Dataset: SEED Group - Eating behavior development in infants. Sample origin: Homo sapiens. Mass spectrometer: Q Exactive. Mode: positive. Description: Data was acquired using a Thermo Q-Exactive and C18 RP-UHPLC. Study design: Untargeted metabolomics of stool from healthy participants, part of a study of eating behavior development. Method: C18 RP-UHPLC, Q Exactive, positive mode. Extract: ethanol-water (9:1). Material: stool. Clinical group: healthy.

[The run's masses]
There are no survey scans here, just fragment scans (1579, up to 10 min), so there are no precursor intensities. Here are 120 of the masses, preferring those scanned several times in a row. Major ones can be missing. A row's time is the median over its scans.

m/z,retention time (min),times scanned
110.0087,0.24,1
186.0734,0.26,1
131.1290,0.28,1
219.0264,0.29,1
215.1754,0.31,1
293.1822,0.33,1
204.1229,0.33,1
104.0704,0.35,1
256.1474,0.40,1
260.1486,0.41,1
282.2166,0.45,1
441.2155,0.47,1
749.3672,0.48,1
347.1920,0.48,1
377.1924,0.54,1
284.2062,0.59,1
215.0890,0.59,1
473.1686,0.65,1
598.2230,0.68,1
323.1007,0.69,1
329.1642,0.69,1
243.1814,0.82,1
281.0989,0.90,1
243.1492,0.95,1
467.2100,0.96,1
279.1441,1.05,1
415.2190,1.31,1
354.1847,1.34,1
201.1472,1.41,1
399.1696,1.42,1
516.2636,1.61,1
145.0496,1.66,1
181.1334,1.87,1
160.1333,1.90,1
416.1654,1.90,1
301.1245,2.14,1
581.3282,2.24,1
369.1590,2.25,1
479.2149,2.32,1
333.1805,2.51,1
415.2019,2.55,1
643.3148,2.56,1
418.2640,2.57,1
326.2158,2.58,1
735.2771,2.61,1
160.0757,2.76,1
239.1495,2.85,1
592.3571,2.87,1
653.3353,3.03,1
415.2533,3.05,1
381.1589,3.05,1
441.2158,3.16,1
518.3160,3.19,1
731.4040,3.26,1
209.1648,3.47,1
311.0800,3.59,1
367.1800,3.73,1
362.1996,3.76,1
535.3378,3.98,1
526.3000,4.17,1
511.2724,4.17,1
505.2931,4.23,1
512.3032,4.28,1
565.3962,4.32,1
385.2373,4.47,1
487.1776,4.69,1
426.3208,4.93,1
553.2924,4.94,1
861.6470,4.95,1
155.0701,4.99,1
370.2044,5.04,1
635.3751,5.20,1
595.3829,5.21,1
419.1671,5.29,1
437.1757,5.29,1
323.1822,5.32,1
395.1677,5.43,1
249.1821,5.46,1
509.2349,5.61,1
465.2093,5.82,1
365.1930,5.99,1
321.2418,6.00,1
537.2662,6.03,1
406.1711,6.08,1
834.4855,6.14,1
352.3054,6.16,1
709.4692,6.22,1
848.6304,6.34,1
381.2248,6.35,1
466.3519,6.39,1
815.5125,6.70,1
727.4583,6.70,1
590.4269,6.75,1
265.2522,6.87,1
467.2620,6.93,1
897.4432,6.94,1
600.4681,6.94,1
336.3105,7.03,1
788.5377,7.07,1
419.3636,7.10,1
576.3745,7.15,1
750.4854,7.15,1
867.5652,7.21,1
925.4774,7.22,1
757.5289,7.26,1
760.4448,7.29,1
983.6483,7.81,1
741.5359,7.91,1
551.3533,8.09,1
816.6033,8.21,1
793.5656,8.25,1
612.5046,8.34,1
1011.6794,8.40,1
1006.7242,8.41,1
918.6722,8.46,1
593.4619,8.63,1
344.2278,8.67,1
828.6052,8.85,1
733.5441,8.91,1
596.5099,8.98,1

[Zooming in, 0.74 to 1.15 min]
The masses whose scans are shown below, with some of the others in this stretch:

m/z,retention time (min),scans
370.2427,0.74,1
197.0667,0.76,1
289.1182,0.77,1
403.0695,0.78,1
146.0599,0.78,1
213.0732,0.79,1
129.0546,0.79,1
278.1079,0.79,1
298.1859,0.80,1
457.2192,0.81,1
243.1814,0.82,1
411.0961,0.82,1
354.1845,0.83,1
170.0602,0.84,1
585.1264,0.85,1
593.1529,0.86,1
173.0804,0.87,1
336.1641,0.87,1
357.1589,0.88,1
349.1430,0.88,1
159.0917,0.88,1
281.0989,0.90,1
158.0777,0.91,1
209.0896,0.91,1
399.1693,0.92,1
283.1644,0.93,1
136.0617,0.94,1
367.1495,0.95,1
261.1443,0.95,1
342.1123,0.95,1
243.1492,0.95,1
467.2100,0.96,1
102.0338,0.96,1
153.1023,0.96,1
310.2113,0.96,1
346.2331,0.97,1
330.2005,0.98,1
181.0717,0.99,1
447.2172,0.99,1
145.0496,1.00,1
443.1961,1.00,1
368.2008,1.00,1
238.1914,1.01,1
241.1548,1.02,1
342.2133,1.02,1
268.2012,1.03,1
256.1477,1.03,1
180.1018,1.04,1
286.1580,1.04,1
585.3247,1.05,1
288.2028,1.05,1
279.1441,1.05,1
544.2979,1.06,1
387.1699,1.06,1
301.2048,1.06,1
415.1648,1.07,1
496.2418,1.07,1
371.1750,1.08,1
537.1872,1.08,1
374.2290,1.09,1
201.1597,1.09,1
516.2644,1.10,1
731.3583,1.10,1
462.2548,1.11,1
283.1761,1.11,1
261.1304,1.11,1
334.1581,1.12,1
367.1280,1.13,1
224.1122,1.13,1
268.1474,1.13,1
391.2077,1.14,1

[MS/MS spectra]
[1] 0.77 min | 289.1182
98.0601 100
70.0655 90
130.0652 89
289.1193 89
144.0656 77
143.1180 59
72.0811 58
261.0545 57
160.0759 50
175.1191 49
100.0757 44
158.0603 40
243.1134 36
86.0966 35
Tentative composition C15H17N2O4+. The call may need more than this one scan. Confidence 0.58.
Assigned peaks: 289.1193: precursor; 243.1134: C14H15N2O2+ (CH2O2 lost); 160.0759: C10H10NO+ (C5H7NO3 lost); 158.0603: C10H8NO+ (C5H9NO3 lost); 144.0656: C6H10NO3+ (C9H7NO lost); 130.0652: C9H8N+ (C6H9NO4 lost); 100.0757: C5H10NO+ (C10H7NO3 lost); 98.0601: C5H8NO+ (C10H9NO3 lost); 86.0966: C5H12N+; 72.0811: C4H10N+; 70.0655: C4H8N+

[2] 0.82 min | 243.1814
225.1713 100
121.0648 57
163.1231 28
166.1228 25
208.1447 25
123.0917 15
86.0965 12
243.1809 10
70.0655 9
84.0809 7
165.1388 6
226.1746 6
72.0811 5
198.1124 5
Ion C11H23N4O2+; neutral C11H22N4O2, RDBE 3; structure open.
Assigned peaks: 243.1809: precursor; 225.1713: C11H21N4O+ (H2O lost); 208.1447: C11H18N3O+ (H2O + NH3 lost); 166.1228: C10H16NO+ (CH7N3O lost); 165.1388: C10H17N2+ (CH6N2O2 lost); 163.1231: C10H15N2+; 123.0917: C7H11N2+ (C4H12N2O2 lost); 121.0648: C8H9O+; 86.0965: C5H12N+ (C6H11N3O2 lost); 84.0809: C5H10N+ (C6H13N3O2 lost); 72.0811: C4H10N+ (C7H13N3O2 lost); 70.0655: C4H8N+ (C7H15N3O2 lost)

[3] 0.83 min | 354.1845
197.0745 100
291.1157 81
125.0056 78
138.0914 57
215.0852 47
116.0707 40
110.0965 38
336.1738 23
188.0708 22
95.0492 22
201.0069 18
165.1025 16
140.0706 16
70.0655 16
Tentative composition C17H28N3O3S+. Confidence 0.76.
Assigned peaks: 336.1738: C17H26N3O2S+ (H2O lost); 291.1157: C15H19N2O2S+; 215.0852: C9H15N2O2S+ (C8H13NO lost); 197.0745: C9H13N2OS+ (C8H15NO2 lost); 188.0708: C11H10NO2+; 165.1025: C9H13N2O+ (C8H15NO2S lost); 140.0706: C7H10NO2+; 138.0914: C8H12NO+; 125.0056: C6H5OS+; 116.0707: C5H10NO2+; 110.0965: C7H12N+; 95.0492: C6H7O+; 70.0655: C4H8N+

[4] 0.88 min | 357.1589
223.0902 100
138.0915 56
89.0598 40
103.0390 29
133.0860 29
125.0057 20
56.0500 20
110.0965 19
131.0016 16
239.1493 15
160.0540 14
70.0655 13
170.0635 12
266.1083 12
Small ions: 138.0915 C8H12NO+, 110.0965 C7H12N+, 103.0390 C4H7O3+, 89.0598 C4H9O2+, 70.0655 C4H8N+, 56.0500 C3H6N+. Possible markers: 89.0598 (polyethylene glycol unit). Tentative formulas, best first: C15H25N4O4S+ 0.14.

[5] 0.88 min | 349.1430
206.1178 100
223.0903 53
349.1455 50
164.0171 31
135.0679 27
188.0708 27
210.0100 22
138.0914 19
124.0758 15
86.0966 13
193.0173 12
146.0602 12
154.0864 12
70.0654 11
Small ions: 154.0864 C8H12NO2+, 138.0914 C8H12NO+, 124.0758 C7H10NO+, 86.0966 C5H12N+, 70.0654 C4H8N+. Tentative formulas, best first: C14H25N2O6S+ 0.37.

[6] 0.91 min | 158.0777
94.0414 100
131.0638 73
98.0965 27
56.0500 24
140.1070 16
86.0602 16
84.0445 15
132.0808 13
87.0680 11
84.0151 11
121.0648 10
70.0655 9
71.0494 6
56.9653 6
No confident match or formula.

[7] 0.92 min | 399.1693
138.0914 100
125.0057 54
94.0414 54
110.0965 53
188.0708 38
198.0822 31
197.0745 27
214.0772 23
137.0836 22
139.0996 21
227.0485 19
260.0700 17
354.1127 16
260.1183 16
Mass differences fit C2H7N to 354.1127. Small ions: 138.0914 C8H12NO+, 110.0965 C7H12N+. Tentative formulas, best first: C17H27N4O5S+ 0.14.

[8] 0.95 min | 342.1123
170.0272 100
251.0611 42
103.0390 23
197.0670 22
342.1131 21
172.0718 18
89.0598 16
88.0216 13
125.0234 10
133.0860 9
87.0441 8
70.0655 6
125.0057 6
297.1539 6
Small ions: 125.0234 C6H5O3+, 103.0390 C4H7O3+, 89.0598 C4H9O2+, 87.0441 C4H7O2+, 70.0655 C4H8N+. Possible markers: 89.0598 (polyethylene glycol unit).

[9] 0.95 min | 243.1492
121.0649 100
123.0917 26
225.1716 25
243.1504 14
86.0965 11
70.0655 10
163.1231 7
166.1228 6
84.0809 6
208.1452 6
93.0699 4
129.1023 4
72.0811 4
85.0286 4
Ion formula C15H19N2O+; adduct and structure open. Confidence 0.99.
Assigned peaks: 243.1504: precursor; 166.1228: C10H16NO+ (C5H3N lost); 163.1231: C10H15N2+ (C5H4O lost); 129.1023: C6H13N2O+ (C9H6 lost); 123.0917: C7H11N2+ (C8H8O lost); 121.0649: C8H9O+ (C7H10N2 lost); 93.0699: C7H9+ (C8H10N2O lost); 86.0965: C5H12N+ (C10H7NO lost); 84.0809: C5H10N+ (C10H9NO lost); 72.0811: C4H10N+ (C11H9NO lost); 70.0655: C4H8N+ (C11H11NO lost)

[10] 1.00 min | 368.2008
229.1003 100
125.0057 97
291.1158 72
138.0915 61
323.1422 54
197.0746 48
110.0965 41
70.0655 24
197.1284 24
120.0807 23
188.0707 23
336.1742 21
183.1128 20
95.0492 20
Mass differences fit CH4O to 336.1742, C2H7N to 323.1422. Small ions: 138.0915 C8H12NO+, 120.0807 C8H10N+, 110.0965 C7H12N+, 95.0492 C6H7O+, 70.0655 C4H8N+. Possible markers: 120.0807 (phenylalanine immonium), 70.0655 (proline immonium). Tentative formulas, best first: C18H30N3O3S+ 0.49.

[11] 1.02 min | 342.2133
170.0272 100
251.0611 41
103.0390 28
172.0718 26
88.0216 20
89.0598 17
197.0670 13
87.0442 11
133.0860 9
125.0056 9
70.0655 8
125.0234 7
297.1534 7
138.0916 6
Tentative composition C14H32NO8+. A better scan would help confirm this. Some main peaks are unassigned, so the spectrum may be mixed.

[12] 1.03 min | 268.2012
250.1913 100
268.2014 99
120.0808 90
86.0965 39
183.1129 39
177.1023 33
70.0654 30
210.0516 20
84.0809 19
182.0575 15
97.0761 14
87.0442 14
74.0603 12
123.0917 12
Ion C14H26N3O2+, likely [M+NH4]+ of C14H22N2O2; structure open. A better scan would help confirm this. Confidence 0.75.
Assigned peaks: 268.2014: precursor; 250.1913: C14H24N3O+ (H2O lost); 183.1129: C9H15N2O2+ (C5H11N lost); 123.0917: C7H11N2+ (C7H15NO2 lost); 120.0808: C8H10N+ (C6H16N2O2 lost); 97.0761: C5H9N2+ (C9H17NO2 lost); 87.0442: C4H7O2+ (C10H19N3 lost); 86.0965: C5H12N+ (C9H14N2O2 lost); 84.0809: C5H10N+ (C9H16N2O2 lost); 74.0603: C3H8NO+ (C11H18N2O lost); 70.0654: C4H8N+ (C10H18N2O2 lost)
Ranked candidates for C14H22N2O2 [M+NH4]+: CC(=O)NCCCCCNCc1ccccc1O: 22%; none of these: 78%

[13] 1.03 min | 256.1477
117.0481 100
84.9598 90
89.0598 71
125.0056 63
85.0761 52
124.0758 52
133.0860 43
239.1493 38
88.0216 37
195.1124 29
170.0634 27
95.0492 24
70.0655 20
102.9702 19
Small ions: 124.0758 C7H10NO+, 95.0492 C6H7O+, 85.0761 C4H9N2+, 70.0655 C4H8N+. Possible markers: 70.0655 (proline immonium).

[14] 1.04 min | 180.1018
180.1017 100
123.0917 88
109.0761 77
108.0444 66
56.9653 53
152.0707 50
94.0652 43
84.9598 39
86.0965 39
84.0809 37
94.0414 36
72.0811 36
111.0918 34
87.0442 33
Ion C10H14NO2+, likely [M+H]+ of C10H13NO2; structure open. Confidence 0.81.
Assigned peaks: 180.1017: precursor; 152.0707: C8H10NO2+ (C2H4 lost); 108.0444: C6H6NO+ (C4H8O lost); 94.0652: C6H8N+ (C4H6O2 lost); 94.0414: C6H6O+•; 87.0442: C4H7O2+ (C6H7N lost); 84.0809: C5H10N+ (C5H4O2 lost); 72.0811: C4H10N+ (C6H4O2 lost)

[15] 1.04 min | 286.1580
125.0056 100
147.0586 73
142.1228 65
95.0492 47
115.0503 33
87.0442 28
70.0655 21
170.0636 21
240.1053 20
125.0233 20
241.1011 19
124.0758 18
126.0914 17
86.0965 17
Mass differences fit C2H7N to 241.1011. Small ions: 142.1228 C8H16NO+, 126.0914 C7H12NO+, 124.0758 C7H10NO+, 115.0503 C4H7N2O2+, 95.0492 C6H7O+, 87.0442 C4H7O2+, 86.0965 C5H12N+, 70.0655 C4H8N+. Possible markers: 86.0965 (leucine or isoleucine immonium), 70.0655 (proline immonium). Tentative formulas, best first: C13H24N3O2S+ 0.22.

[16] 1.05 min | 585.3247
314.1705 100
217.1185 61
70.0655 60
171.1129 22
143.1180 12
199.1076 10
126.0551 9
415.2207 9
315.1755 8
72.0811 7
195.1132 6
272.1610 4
Ion C26H45N6O9+, likely [M+H]+ of C26H44N6O9; structure open. Confidence 0.99.
Assigned peaks: 314.1705: C14H24N3O5+; 272.1610: C12H22N3O4+; 217.1185: C9H17N2O4+; 199.1076: C9H15N2O3+; 195.1132: C10H15N2O2+; 171.1129: C8H15N2O2+; 143.1180: C7H15N2O+; 126.0551: C6H8NO2+; 72.0811: C4H10N+; 70.0655: C4H8N+

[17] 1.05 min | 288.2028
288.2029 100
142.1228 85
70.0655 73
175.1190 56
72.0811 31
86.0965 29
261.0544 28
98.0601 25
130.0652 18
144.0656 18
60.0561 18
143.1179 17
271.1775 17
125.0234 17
Tentative composition C12H26N5O3+. Confidence 0.80.
Assigned peaks: 288.2029: precursor; 271.1775: C12H23N4O3+ (NH3 lost); 175.1190: C6H15N4O2+ (C6H11NO lost); 144.0656: C6H10NO3+ (C6H16N4 lost); 143.1179: C7H15N2O+ (C5H11N3O2 lost); 142.1228: C8H16NO+ (C4H10N4O2 lost); 130.0652: C9H8N+; 125.0234: C6H5O3+; 98.0601: C5H8NO+ (C7H18N4O2 lost); 86.0965: C5H12N+; 72.0811: C4H10N+; 70.0655: C4H8N+

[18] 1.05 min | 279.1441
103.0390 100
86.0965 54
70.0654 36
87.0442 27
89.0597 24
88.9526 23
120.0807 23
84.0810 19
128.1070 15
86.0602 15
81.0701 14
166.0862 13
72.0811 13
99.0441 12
Small ions: 128.1070 C7H14NO+, 120.0807 C8H10N+, 103.0390 C4H7O3+, 99.0441 C5H7O2+, 89.0597 C4H9O2+, 87.0442 C4H7O2+, 86.0965 C5H12N+, 86.0602 C4H8NO+, 84.0810 C5H10N+, 81.0701 C6H9+, 72.0811 C4H10N+, 70.0654 C4H8N+. Possible markers: 120.0807 (phenylalanine immonium), 89.0597 (polyethylene glycol unit), 86.0965 (leucine or isoleucine immonium).

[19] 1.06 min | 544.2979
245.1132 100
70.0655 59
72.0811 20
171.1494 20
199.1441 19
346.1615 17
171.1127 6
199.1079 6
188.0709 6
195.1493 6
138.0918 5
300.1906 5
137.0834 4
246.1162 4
Ion C24H42N5O9+, likely [M+H]+ of C24H41N5O9; structure open. Confidence 0.99. Likely class: Polypeptides.
Assigned peaks: 346.1615: C14H24N3O7+ (C10H18N2O2 lost); 300.1906: C14H26N3O4+; 245.1132: C10H17N2O5+; 199.1441: C10H19N2O2+; 199.1079: C9H15N2O3+; 195.1493: C11H19N2O+; 188.0709: C11H10NO2+; 171.1494: C9H19N2O+; 171.1127: C8H15N2O2+; 138.0918: C8H12NO+; 72.0811: C4H10N+; 70.0655: C4H8N+
Ranked candidates for C24H41N5O9 [M+H]+: CC(C)C(N)C(=O)NC(C(=O)NC(C(=O)N1CCCC1C(=O)NC(CCC(=O)O)C(=O)O)C(C)O)C(C)C (in silico): 16%; none of these: 84%

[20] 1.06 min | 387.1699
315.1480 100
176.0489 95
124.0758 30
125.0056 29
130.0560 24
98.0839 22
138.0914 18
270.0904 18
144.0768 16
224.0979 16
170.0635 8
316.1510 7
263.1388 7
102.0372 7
Small ions: 144.0768 C5H10N3O2+, 138.0914 C8H12NO+, 124.0758 C7H10NO+.

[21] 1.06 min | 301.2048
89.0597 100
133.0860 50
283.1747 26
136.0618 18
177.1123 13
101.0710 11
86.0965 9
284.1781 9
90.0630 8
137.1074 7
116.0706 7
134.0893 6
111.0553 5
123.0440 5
Likely Hexaethylene glycol, OCCOCCOCCOCCOCCOCCO (C12H26O7, [M+NH4]+). The selected precursor is its M+1 isotope peak. Confidence 0.78.

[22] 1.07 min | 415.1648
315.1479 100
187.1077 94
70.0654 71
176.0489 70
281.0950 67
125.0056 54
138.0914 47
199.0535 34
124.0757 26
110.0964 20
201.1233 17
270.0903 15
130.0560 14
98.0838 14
Ion C17H27N4O6S+, likely [M+H]+ of C17H26N4O6S; structure open. A better scan would help confirm this. Confidence 0.72.
Assigned peaks: 315.1479: C13H23N4O3S+ (C4H4O3 lost); 281.0950: C13H17N2O3S+ (C4H10N2O3 lost); 270.0903: C11H16N3O3S+ (C6H11NO3 lost); 201.1233: C9H17N2O3+; 187.1077: C8H15N2O3+; 138.0914: C8H12NO+; 125.0056: C6H5OS+; 124.0757: C7H10NO+; 110.0964: C7H12N+; 70.0654: C4H8N+

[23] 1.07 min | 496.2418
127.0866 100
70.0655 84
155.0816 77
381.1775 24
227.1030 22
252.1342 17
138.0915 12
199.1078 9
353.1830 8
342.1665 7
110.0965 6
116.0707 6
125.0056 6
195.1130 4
Ion C22H34N5O8+, likely [M+H]+ of C22H33N5O8; structure open. Confidence 0.95. Likely class: Polypeptides.
Assigned peaks: 381.1775: C17H25N4O6+ (C5H9NO2 lost); 342.1665: C15H24N3O6+ (C7H10N2O2 lost); 252.1342: C12H18N3O3+; 227.1030: C10H15N2O4+; 199.1078: C9H15N2O3+; 195.1130: C10H15N2O2+; 155.0816: C7H11N2O2+; 138.0915: C8H12NO+; 127.0866: C6H11N2O+; 116.0707: C5H10NO2+; 110.0965: C7H12N+; 70.0655: C4H8N+
Ranked candidates for C22H33N5O8 [M+H]+: NCC(=O)N1CCCC1C(=O)N1CCCC1C(=O)NC(CCC(=O)O)C(=O)N1CCCC1C(=O)O (in silico): 20%; none of these: 80%

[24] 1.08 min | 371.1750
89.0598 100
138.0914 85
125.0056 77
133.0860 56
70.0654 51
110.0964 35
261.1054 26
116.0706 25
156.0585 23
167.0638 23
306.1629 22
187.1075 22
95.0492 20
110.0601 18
Small ions: 138.0914 C8H12NO+, 116.0706 C5H10NO2+, 110.0964 C7H12N+, 110.0601 C6H8NO+, 95.0492 C6H7O+, 89.0598 C4H9O2+, 70.0654 C4H8N+. Possible markers: 89.0598 (polyethylene glycol unit), 70.0654 (proline immonium). Tentative formulas, best first: C16H27N4O4S+ 0.29.

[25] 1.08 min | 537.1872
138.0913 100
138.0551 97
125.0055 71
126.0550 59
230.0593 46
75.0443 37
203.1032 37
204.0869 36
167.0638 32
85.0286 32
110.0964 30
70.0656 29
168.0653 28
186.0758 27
Small ions: 138.0913 C8H12NO+, 138.0551 C7H8NO2+, 126.0550 C6H8NO2+, 110.0964 C7H12N+, 85.0286 C4H5O2+, 75.0443 C3H7O2+, 70.0656 C4H8N+. Possible markers: 70.0656 (proline immonium). Tentative formulas, best first: C23H34N2NaO9S+ 0.14.

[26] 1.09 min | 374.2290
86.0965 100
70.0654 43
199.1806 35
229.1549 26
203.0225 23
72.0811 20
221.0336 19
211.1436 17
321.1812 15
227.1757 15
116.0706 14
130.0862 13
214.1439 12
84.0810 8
Ion C17H32N3O6+, likely [M+H]+ of C17H31N3O6; structure open. Confidence 0.80.
Assigned peaks: 321.1812: C17H25N2O4+ (2 H2O + NH3 lost); 229.1549: C11H21N2O3+ (C6H11NO3 lost); 227.1757: C12H23N2O2+ (C5H9NO4 lost); 214.1439: C11H20NO3+ (C6H12N2O3 lost); 211.1436: C11H19N2O2+ (C6H13NO4 lost); 199.1806: C11H23N2O+ (C6H9NO5 lost); 130.0862: C6H12NO2+; 116.0706: C5H10NO2+; 86.0965: C5H12N+; 84.0810: C5H10N+; 72.0811: C4H10N+; 70.0654: C4H8N+

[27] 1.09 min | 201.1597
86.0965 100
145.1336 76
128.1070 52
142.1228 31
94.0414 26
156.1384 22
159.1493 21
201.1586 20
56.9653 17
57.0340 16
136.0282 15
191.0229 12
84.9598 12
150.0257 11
Level 3: C10H20N2O2 | [M+H]+ | C(CCNC(C)=O)CCNC(=O)CC or isomer.
Assigned peaks: 201.1586: precursor; 159.1493: C8H19N2O+ (C2H2O lost); 145.1336: C7H17N2O+ (C3H4O lost); 142.1228: C8H16NO+ (C2H5NO lost); 128.1070: C7H14NO+ (C3H7NO lost); 86.0965: C5H12N+ (C5H9NO2 lost); 57.0340: C3H5O+ (C7H16N2O lost)

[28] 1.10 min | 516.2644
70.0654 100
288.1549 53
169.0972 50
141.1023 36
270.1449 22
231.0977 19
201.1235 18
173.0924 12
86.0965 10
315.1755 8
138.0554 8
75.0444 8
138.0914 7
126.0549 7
Ion C22H38N5O9+, likely [M+H]+ of C22H37N5O9; structure open. Confidence 0.98.
Assigned peaks: 315.1755: C11H27N2O8+; 288.1549: C12H22N3O5+; 270.1449: C12H20N3O4+; 231.0977: C9H15N2O5+; 201.1235: C9H17N2O3+; 173.0924: C7H13N2O3+; 169.0972: C8H13N2O2+; 141.1023: C7H13N2O+; 138.0914: C8H12NO+; 138.0554: C7H8NO2+; 126.0549: C6H8NO2+; 86.0965: C5H12N+; 75.0444: C3H7O2+; 70.0654: C4H8N+
Ranked candidates for C22H37N5O9 [M+H]+: CC(C)CC(NC(=O)C(N)CC(=O)O)C(=O)N1CCCC1C(=O)NC(C)C(=O)NC(C(=O)O)C(C)O (in silico): 6%; CCC(C)C(NC(=O)C(N)CC(=O)O)C(=O)N1CCCC1C(=O)NC(C)C(=O)NC(C(=O)O)C(C)O (in silico): 5%; none of these: 89%

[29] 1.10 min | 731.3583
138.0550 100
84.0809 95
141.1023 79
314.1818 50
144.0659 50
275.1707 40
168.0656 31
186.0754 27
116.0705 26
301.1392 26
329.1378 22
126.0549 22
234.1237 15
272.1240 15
Small ions: 168.0656 C8H10NO3+, 144.0659 C6H10NO3+, 141.1023 C7H13N2O+, 138.0550 C7H8NO2+, 126.0549 C6H8NO2+, 116.0705 C5H10NO2+, 84.0809 C5H10N+. Possible markers: 84.0809 (lysine or pipecolate immonium).

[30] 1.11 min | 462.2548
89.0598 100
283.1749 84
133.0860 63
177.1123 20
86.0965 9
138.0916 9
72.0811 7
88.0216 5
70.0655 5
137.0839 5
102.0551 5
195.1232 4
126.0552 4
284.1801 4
Ion C18H40NO12+, likely [M+NH4]+ of C18H36O12; structure open. Confidence 0.96.
Assigned peaks: 283.1749: C12H27O7+ (C6H13NO5 lost); 195.1232: C8H19O5+; 177.1123: C8H17O4+; 89.0598: C4H9O2+
Ranked candidates for C18H36O12 [M+NH4]+: OCCOCCOCCOCCOCCOCCOC1OC(CO)C(O)C(O)C1O (in silico): 20%; none of these: 80%

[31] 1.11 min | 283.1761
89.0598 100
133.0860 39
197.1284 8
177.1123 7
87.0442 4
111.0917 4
Putatively Hexaethylene glycol (C12H26O7, [M+H]+): OCCOCCOCCOCCOCCOCCO.
Assigned peaks: 177.1123: C8H17O4+ (C4H10O3 lost); 89.0598: C4H9O2+ (C8H18O5 lost); 87.0442: C4H7O2+

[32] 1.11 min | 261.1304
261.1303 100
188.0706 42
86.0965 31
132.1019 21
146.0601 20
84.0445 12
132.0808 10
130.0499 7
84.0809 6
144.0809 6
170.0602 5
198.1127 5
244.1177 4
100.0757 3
Small ions: 132.1019 C6H14NO2+, 132.0808 C9H10N+, 100.0757 C5H10NO+, 86.0965 C5H12N+, 84.0809 C5H10N+, 84.0445 C4H6NO+. Possible markers: 86.0965 (leucine or isoleucine immonium), 84.0445 (glutamate or glutamine fragment).

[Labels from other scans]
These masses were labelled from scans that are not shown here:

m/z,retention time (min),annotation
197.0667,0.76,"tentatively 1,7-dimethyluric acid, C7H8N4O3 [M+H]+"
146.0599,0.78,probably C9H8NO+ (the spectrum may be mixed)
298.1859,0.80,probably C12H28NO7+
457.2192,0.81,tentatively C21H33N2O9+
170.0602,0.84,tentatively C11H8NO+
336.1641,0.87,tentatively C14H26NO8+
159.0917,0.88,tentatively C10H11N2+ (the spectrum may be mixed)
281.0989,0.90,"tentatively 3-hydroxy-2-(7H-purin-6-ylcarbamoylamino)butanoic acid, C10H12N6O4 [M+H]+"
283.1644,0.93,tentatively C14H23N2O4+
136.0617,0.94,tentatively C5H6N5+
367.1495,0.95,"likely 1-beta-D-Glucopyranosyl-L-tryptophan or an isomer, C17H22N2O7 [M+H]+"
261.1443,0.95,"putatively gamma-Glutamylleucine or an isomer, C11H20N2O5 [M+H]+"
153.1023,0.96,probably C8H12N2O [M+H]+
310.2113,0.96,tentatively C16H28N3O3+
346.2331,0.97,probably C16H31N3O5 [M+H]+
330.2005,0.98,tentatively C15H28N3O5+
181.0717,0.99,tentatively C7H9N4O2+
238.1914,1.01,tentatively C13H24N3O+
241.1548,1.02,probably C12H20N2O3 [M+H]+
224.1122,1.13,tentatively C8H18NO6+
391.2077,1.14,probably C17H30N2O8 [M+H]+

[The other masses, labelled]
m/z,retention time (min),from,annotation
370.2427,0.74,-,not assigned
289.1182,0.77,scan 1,tentatively C15H17N2O4+
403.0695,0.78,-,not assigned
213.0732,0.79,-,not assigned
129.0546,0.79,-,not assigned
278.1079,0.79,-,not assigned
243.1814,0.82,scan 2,C11H23N4O2+
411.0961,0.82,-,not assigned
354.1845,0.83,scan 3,tentatively C17H28N3O3S+
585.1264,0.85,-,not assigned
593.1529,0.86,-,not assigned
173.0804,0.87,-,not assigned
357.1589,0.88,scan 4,not assigned
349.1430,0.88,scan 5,not assigned
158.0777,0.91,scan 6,not assigned
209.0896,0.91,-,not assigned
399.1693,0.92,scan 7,not assigned
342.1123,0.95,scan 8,not assigned
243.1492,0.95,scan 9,C15H19N2O+
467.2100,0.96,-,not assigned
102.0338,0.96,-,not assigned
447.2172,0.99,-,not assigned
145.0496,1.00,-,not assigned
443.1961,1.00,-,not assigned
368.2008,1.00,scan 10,not assigned
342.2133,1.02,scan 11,tentatively C14H32NO8+ (the spectrum may be mixed)
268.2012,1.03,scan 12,probably C14H22N2O2 [M+NH4]+
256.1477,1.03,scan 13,not assigned
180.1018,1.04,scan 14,probably C10H13NO2 [M+H]+
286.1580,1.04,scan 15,not assigned
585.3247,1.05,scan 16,probably C26H44N6O9 [M+H]+
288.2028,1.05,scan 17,tentatively C12H26N5O3+
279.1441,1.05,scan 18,not assigned
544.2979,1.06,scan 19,probably C24H41N5O9 [M+H]+
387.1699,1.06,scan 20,not assigned
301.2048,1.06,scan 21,perhaps an isotope peak of C12H30NO7+
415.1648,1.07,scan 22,probably C17H26N4O6S [M+H]+
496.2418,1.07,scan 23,probably C22H33N5O8 [M+H]+
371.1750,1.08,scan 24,not assigned
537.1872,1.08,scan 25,not assigned
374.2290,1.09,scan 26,probably C17H31N3O6 [M+H]+
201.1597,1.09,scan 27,"tentatively CCC(=O)NCCCCCNC(C)=O or an isomer, C10H20N2O2 [M+H]+"
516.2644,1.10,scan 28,probably C22H37N5O9 [M+H]+
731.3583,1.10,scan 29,not assigned
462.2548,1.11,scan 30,probably C18H36O12 [M+NH4]+
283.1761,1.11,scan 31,"putatively Hexaethylene glycol, C12H26O7 [M+H]+, usually a lab contaminant"
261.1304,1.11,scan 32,not assigned
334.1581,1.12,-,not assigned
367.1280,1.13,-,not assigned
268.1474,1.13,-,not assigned